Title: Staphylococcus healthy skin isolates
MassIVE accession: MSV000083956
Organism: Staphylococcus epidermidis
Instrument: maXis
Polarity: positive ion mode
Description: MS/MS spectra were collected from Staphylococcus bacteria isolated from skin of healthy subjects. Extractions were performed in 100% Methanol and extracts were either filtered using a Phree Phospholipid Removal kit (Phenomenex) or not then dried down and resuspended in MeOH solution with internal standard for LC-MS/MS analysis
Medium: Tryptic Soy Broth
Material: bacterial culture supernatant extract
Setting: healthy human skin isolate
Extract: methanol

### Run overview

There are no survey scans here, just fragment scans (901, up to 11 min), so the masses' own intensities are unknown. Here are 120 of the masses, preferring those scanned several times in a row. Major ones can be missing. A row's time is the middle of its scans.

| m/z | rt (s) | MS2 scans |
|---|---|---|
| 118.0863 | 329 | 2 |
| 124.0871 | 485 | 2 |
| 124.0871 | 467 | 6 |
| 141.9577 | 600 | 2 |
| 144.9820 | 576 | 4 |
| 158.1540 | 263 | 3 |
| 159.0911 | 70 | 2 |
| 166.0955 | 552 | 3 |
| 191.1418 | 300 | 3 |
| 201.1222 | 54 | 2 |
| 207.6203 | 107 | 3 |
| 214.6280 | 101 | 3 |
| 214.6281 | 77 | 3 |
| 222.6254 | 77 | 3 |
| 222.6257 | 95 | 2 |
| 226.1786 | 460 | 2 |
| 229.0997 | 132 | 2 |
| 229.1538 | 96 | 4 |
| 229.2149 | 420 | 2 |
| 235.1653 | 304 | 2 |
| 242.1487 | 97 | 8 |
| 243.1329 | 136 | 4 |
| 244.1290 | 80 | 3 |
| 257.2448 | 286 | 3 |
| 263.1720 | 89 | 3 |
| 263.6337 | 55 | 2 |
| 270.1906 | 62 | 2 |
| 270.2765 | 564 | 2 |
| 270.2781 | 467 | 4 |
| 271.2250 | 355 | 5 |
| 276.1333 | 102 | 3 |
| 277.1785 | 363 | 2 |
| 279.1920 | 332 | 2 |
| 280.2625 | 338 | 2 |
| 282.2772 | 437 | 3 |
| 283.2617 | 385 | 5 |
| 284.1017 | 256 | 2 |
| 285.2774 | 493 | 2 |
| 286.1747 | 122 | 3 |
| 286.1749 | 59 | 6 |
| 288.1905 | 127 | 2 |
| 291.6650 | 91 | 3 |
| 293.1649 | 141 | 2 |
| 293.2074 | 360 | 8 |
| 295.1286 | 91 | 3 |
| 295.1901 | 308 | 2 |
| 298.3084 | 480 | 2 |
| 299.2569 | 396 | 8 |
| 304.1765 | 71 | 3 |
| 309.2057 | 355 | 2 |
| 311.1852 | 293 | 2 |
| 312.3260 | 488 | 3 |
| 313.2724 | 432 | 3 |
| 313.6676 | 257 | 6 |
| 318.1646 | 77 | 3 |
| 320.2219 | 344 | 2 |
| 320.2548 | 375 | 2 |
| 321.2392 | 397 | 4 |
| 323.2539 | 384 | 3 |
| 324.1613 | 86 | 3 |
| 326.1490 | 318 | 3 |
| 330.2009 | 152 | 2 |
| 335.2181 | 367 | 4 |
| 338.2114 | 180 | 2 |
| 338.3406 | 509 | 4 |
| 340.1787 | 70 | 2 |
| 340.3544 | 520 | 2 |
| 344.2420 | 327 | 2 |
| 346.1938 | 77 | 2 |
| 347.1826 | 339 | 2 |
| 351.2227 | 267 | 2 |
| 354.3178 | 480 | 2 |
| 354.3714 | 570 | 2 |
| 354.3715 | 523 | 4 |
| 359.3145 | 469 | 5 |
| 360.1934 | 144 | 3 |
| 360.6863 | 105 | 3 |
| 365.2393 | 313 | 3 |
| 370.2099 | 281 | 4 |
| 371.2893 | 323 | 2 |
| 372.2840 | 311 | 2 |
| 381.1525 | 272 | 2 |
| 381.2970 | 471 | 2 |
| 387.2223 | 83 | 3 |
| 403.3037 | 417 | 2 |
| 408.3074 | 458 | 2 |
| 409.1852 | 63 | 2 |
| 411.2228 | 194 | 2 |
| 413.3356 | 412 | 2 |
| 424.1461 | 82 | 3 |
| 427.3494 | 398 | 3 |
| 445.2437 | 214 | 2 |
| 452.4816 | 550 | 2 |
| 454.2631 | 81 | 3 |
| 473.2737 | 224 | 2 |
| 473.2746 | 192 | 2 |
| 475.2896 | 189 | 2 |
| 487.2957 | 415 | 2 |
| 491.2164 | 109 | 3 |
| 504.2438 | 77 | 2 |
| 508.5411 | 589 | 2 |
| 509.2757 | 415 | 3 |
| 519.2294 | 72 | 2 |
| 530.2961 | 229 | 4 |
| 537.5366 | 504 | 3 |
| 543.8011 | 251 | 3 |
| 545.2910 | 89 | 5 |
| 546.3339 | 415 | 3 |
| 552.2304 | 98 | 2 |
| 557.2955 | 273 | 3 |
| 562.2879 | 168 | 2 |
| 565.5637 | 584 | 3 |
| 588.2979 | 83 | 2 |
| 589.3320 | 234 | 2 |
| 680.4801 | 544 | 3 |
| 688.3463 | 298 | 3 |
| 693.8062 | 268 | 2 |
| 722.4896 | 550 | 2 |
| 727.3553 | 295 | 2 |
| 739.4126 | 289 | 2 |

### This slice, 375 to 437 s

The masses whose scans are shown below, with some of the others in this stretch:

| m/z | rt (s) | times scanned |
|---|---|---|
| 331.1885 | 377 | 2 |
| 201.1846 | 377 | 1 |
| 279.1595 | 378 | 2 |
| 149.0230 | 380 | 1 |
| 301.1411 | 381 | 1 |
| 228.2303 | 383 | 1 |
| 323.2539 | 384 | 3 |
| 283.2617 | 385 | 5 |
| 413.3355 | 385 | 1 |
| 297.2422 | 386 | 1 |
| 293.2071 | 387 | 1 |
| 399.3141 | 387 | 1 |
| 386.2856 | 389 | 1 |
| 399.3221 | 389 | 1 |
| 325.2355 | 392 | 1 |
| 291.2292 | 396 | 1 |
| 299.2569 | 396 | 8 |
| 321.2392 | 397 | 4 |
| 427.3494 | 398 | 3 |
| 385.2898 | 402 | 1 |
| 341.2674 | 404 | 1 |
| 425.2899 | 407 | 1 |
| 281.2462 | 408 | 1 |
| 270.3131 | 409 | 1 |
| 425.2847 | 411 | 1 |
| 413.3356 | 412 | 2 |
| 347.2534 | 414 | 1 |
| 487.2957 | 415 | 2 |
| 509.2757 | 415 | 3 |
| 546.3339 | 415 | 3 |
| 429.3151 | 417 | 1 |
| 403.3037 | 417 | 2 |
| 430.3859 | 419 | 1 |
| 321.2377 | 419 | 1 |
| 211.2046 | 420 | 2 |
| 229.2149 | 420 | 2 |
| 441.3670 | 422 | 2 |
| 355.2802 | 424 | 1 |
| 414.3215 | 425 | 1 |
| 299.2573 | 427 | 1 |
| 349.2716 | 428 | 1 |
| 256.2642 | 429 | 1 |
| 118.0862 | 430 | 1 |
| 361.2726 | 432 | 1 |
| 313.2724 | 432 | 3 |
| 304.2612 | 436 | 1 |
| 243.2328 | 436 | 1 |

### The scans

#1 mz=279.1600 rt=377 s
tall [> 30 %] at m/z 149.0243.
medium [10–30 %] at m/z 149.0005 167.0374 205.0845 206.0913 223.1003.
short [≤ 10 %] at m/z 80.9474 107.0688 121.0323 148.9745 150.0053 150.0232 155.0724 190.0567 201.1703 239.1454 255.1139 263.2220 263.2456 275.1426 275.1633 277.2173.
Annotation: Likely formula C16H22O4 ([M+H]+, ion C16H23O4+). Confidence 0.96. Class: Benzene and substituted derivatives.
Assigned peaks: 107.0688: C4H11O3+ (C12H12O lost); 149.0243: C8H5O3+ (C8H18O lost); 205.0845: C12H13O3+ (C4H10O lost)
Chance of each structure for C16H22O4 [M+H]+: Diisobutyl phthalate, CC(C)COC(=O)c1ccccc1C(=O)OCC(C)C, p=7%; Octyl hydrogen phthalate, CCCCCCCCOC(=O)c1ccccc1C(=O)O, p=5%; di-sec-butyl phthalate, CCC(C)OC(=O)c1ccccc1C(=O)OC(C)CC, p=4%; Dibutyl terephthalate, CCCCOC(=O)c1ccc(C(=O)OCCCC)cc1, p=4%; CCC(C)OC(=O)c1ccccc1C(=O)OCC(C)C, p=4%; other, p=76%

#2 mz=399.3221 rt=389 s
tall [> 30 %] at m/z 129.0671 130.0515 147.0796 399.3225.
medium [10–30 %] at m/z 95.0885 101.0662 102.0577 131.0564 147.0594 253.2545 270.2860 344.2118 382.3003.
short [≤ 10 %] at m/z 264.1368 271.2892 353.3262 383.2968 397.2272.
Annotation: Likely formula C22H42N2O4 ([M+H]+, ion C22H43N2O4+). Confidence 0.94. Class: Carboxylic acids and derivatives.
Assigned peaks: 129.0671: C5H9N2O2+; 147.0796: C10H11O+; 253.2545: C17H33O+ (C5H10N2O3 lost); 399.3225: C22H43N2O4+ (precursor)
Chance of each structure for C22H42N2O4 [M+H]+: 5-amino-2-(heptadecanoylamino)-5-oxopentanoic acid, CCCCCCCCCCCCCCCCC(=O)NC(CCC(N)=O)C(=O)O (in silico), p=12%; other, p=88%

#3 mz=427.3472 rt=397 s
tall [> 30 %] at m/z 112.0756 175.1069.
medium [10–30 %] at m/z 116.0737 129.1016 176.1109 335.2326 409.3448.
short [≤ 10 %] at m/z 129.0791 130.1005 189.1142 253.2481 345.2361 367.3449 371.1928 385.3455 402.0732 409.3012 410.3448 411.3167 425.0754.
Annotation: Likely formula C24H46N2O4 ([M+H]+, ion C24H47N2O4+). A better scan would help confirm this. Confidence 0.91.
Assigned peaks: 112.0756: C6H10NO+; 129.1016: C6H13N2O+; 175.1069: C7H15N2O3+; 385.3455: C22H45N2O3+ (C2H2O lost); 409.3448: C24H45N2O3+ (H2O lost); 411.3167: C23H43N2O4+ (CH4 lost)
Chance of each structure for C24H46N2O4 [M+H]+: CCCCCCCCCCCCCCCCC(=O)NC(CCCNC(C)=O)C(=O)O (in silico), p=14%; CCCCCCCCCCCCCCCCC(=O)NCCCC(NC(C)=O)C(=O)O (in silico), p=6%; other, p=80%

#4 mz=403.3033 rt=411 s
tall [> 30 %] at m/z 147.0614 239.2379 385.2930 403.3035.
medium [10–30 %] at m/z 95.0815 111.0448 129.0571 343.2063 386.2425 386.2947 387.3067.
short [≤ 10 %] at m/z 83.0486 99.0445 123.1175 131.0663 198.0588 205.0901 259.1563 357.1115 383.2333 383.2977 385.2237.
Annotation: Ion formula C22H43O6+; adduct and structure open. A better scan would help confirm this. Confidence 0.92.
Assigned peaks: 83.0486: C5H7O+; 99.0445: C5H7O2+; 111.0448: C6H7O2+; 123.1175: C9H15+; 239.2379: C16H31O+ (C6H12O5 lost); 259.1563: C13H23O5+ (C9H20O lost); 385.2930: C22H41O5+ (H2O lost); 403.3035: C22H43O6+ (precursor)
Chance of each structure: Span 40, CCCCCCCCCCCCCCCC(=O)OCC(O)C1OCC(O)C1O as [M+H]+, p=13%; 2,3,4,5,6-pentahydroxyhexyl hexadecanoate, CCCCCCCCCCCCCCCC(=O)OCC(O)C(O)C(O)C(O)CO as [M+H-H2O]+, p=3%; other, p=84%

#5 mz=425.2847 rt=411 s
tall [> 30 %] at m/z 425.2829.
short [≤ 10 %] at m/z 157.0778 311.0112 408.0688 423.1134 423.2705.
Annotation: Best ion formula, uncertain: C22H42NaO6+. This ion alone may not settle the call.

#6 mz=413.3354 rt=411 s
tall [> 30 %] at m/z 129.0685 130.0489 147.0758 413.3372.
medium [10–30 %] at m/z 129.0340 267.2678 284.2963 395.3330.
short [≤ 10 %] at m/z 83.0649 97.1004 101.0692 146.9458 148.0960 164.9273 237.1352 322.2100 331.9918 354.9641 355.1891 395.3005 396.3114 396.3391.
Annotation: Likely N-Stearoyl glutamine, CCCCCCCCCCCCCCCCCC(=O)NC(CCC(N)=O)C(=O)O or a close isomer (C23H44N2O4, [M+H]+). Confidence 0.75. Class: Carboxylic acids and derivatives.
Assigned peaks: 97.1004: C7H13+; 101.0692: C4H9N2O+; 129.0340: C9H5O+; 129.0685: C10H9+; 130.0489: C5H8NO3+; 147.0758: C5H11N2O3+; 148.0960: C6H14NO3+; 267.2678: C18H35O+ (C5H10N2O3 lost); 284.2963: C18H38NO+ (C5H7NO3 lost); 396.3114: C23H42NO4+ (NH3 lost); 413.3372: C23H45N2O4+ (precursor)
Chance of each structure for C23H44N2O4 [M+H]+: N-Stearoyl glutamine, CCCCCCCCCCCCCCCCCC(=O)NC(CCC(N)=O)C(=O)O, p=43%; 2-amino-5-(octadecanoylamino)-5-oxopentanoic acid, CCCCCCCCCCCCCCCCCC(=O)NC(=O)CCC(N)C(=O)O, p=4%; other, p=53%

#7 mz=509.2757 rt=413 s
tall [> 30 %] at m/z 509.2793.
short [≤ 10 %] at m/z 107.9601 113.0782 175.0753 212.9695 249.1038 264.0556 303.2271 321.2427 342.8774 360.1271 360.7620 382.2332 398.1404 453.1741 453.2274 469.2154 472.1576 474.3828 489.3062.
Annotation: Best ion formula, uncertain: C29H43NaO4P+. This ion alone may not settle the call.

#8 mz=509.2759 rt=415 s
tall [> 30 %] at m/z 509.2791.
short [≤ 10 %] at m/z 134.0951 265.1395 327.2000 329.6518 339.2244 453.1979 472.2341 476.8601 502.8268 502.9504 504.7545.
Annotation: Best ion formula, uncertain: C29H43NaO4P+. This ion alone may not settle the call.

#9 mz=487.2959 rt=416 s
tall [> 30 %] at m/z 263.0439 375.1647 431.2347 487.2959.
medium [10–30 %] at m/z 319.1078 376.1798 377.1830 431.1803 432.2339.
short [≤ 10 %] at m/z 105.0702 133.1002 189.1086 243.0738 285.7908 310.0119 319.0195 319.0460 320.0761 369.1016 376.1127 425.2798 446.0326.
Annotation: Best ion formula, uncertain: C29H44O4P+. A better scan would help confirm this. Confidence 0.69.
Assigned peaks: 105.0702: C8H9+; 133.1002: C10H13+; 263.0439: C13H12O4P+; 319.1078: C17H20O4P+ (C12H24 lost); 377.1830: C21H30O4P+ (C8H14 lost); 431.2347: C25H36O4P+ (C4H8 lost); 487.2959: C29H44O4P+ (precursor)
Chance of each structure for C29H43O4P [M+H]+: CC(C)(C)c1cc2c(c(C(C)(C)C)c1)OP(=O)(O)Oc1c(cc(C(C)(C)C)cc1C(C)(C)C)C2, p=24%; other, p=76%

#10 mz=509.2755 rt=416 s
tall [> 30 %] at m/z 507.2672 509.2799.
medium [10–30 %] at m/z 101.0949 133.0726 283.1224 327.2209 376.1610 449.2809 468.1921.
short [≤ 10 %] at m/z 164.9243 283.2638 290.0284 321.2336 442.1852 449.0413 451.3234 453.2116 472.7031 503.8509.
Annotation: Best ion formula, uncertain: C29H43NaO4P+. This ion alone may not settle the call.

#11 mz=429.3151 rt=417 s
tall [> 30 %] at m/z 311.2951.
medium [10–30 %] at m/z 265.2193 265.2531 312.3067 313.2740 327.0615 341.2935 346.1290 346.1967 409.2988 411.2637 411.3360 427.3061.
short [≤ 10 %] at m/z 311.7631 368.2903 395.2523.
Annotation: Best ion formula, uncertain: C24H45O6+. A better scan would help confirm this.

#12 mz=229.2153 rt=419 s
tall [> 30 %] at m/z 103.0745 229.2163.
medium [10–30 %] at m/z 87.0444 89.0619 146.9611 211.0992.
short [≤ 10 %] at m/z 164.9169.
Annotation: Likely formula C14H28O2 ([M+H]+, ion C14H29O2+).

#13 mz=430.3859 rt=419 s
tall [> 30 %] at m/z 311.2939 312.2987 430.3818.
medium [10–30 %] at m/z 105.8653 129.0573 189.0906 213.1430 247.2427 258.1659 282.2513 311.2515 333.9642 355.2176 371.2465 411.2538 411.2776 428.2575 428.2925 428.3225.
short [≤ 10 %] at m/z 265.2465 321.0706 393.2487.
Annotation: Best ion formula, uncertain: C25H52NO4+. A better scan would help confirm this.

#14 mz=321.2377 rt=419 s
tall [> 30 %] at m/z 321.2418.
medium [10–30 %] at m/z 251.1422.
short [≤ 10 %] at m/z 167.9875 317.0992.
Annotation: Best ion formula, uncertain: C20H33O3+. A better scan would help confirm this.

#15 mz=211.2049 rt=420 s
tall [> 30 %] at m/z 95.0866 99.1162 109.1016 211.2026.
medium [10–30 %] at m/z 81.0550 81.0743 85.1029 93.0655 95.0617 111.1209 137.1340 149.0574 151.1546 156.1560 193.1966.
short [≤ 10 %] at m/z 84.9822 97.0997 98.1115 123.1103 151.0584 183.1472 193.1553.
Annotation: Best ion formula, uncertain: C14H27O+. Confidence 0.83.
Assigned peaks: 85.1029: C6H13+ (C8H14O lost); 95.0866: C7H11+ (C7H16O lost); 97.0997: C7H13+ (C7H14O lost); 99.1162: C7H15+ (C7H12O lost); 109.1016: C8H13+ (C6H14O lost); 137.1340: C10H17+ (C4H10O lost); 193.1966: C14H25+ (H2O lost)
Chance of each structure for C14H26O [M+H]+: Sandalore, CC1=CCC(CCC(C)C(C)O)C1(C)C, p=7%; 6-(2,2,3-trimethylcyclopent-3-en-1-yl)hexan-3-ol, CCC(O)CCCC1CC=C(C)C1(C)C, p=3%; other, p=90%

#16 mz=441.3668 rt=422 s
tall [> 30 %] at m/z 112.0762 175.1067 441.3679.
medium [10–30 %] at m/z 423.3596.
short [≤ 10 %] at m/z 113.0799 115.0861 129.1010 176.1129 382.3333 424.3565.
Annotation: Likely formula C25H48N2O4 ([M+H]+, ion C25H49N2O4+). Confidence 0.97. Class: Carboxylic acids and derivatives.
Assigned peaks: 112.0762: C6H10NO+; 129.1010: C6H13N2O+; 175.1067: C7H15N2O3+; 423.3596: C25H47N2O3+ (H2O lost); 441.3679: C25H49N2O4+ (precursor)
Chance of each structure for C25H48N2O4 [M+H]+: CCCCCCCCCCCCCCCCCC(=O)NC(CCCNC(C)=O)C(=O)O (in silico), p=12%; CCCCCCCCCCCCCCCCCC(=O)NCCCC(NC(C)=O)C(=O)O (in silico), p=11%; other, p=77%

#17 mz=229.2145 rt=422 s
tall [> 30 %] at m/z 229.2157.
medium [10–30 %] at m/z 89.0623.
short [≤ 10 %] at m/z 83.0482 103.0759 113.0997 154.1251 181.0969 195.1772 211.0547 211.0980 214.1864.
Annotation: Ion formula C14H29O2+; adduct and structure open. A better scan would help confirm this.

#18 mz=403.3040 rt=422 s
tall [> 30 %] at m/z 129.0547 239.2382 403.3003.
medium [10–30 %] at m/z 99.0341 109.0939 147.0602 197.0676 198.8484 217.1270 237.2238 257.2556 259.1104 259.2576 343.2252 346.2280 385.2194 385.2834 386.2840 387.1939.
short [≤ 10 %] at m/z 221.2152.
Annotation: Best ion formula, uncertain: C22H43O6+. A better scan would help confirm this. Some main peaks are unassigned, so the spectrum may be mixed.

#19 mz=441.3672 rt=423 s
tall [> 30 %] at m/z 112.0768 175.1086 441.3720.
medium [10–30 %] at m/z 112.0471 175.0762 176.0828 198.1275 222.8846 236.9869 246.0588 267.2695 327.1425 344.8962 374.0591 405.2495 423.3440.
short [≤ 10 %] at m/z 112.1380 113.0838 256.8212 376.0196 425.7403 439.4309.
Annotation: [M+H]+ of C25H48N2O4; a weak lead is 6-(dodecanoylamino)-2-(heptanoylamino)hexanoic acid, CCCCCCCCCCCC(=O)NCCCCC(NC(=O)CCCCCC)C(=O)O or something close to it. A better scan would help confirm this. Confidence 0.52.
Assigned peaks: 112.0768: C6H10NO+; 175.0762: C11H11O2+; 175.1086: C7H15N2O3+; 198.1275: C14H16N+; 267.2695: C18H35O+ (C7H14N2O3 lost); 441.3720: C25H49N2O4+ (precursor)

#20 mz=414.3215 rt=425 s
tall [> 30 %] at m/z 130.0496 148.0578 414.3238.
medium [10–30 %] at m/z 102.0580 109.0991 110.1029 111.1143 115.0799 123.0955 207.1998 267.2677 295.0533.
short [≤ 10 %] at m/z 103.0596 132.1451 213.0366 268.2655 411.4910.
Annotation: [M+H]+ of C23H43NO5; a weak lead is Glu-C18:0, CCCCCCCCCCCCCCCCCC(=O)NC(CCC(=O)O)C(=O)O or something close to it.

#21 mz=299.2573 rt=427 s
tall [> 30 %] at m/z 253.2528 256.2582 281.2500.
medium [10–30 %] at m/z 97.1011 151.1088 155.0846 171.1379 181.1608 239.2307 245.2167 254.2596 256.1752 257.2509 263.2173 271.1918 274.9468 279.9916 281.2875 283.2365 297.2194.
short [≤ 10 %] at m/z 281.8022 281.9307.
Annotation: Likely formula C18H34O3 ([M+H]+, ion C18H35O3+). Some main peaks are unassigned, so the spectrum may be mixed.

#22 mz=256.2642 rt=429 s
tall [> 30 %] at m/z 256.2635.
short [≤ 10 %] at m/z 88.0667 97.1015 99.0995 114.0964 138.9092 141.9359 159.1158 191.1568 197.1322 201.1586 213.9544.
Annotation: Best ion formula, uncertain: C16H34NO+. A better scan would help confirm this.

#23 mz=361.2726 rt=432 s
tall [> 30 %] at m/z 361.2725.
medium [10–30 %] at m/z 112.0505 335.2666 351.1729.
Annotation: Best ion formula, uncertain: C23H37O3+. Possibly formed in the source.

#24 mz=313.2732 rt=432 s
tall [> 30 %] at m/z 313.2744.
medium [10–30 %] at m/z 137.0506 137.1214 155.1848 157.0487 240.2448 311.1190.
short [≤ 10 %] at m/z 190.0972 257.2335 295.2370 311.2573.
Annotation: Best ion formula, uncertain: C19H37O3+. A better scan would help confirm this.

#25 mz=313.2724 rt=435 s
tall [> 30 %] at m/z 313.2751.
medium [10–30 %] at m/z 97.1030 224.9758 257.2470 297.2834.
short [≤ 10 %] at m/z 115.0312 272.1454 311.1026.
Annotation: Best ion formula, uncertain: C19H37O3+.

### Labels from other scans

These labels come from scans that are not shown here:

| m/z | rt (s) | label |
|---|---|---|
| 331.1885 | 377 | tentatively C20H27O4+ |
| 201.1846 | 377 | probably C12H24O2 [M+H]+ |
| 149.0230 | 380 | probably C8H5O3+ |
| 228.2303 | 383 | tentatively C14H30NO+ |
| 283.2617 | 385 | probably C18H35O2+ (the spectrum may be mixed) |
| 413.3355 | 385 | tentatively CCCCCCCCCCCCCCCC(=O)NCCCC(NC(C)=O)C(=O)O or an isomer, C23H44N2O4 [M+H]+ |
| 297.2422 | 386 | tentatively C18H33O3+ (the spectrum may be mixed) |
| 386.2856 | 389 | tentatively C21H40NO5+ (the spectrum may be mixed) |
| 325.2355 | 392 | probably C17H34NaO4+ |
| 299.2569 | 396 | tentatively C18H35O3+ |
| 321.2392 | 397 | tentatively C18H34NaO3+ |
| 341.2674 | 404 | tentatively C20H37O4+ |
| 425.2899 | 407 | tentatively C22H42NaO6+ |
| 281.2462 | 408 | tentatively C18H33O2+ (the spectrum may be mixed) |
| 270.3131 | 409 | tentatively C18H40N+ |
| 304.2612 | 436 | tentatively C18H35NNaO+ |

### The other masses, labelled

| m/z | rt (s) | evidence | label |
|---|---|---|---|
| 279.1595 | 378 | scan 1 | probably C16H22O4 [M+H]+ |
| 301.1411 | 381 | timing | probably [M+Na]+ of the molecule that gives 279.1595 (C16H22O4) |
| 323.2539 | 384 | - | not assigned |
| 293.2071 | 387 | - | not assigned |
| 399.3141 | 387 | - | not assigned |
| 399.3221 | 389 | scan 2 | probably C22H42N2O4 [M+H]+ |
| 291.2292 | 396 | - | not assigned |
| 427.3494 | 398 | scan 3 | probably C24H46N2O4 [M+H]+ |
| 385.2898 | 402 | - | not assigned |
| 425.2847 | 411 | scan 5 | tentatively C22H42NaO6+ |
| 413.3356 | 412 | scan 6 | likely N-Stearoyl glutamine or an isomer, C23H44N2O4 [M+H]+ |
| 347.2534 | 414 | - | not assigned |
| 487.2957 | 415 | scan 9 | tentatively C29H44O4P+ |
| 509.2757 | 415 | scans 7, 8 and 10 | tentatively C29H43NaO4P+ |
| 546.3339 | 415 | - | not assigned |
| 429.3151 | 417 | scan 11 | tentatively C24H45O6+ |
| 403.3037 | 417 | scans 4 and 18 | probably C22H43O6+ |
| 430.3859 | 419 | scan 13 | tentatively C25H52NO4+ |
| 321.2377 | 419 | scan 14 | tentatively C20H33O3+ |
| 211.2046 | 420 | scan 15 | tentatively C14H27O+ |
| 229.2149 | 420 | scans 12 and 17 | probably C14H28O2 [M+H]+ |
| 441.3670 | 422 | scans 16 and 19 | tentatively 6-(dodecanoylamino)-2-(heptanoylamino)hexanoic acid or an isomer, C25H48N2O4 [M+H]+ |
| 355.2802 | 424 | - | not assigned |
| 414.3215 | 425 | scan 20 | tentatively Glu-C18:0 or an isomer, C23H43NO5 [M+H]+ |
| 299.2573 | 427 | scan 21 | probably C18H34O3 [M+H]+ (the spectrum may be mixed) |
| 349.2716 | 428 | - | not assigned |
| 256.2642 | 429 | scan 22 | tentatively C16H34NO+ |
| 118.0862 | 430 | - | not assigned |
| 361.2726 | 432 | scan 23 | tentatively C23H37O3+ |
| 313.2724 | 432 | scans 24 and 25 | tentatively C19H37O3+ |
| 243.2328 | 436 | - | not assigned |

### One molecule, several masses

- At 378 s, 2 masses probably come from one molecule, C16H22O4: 279.1595 [M+H]+ and 301.1411 [M+Na]+.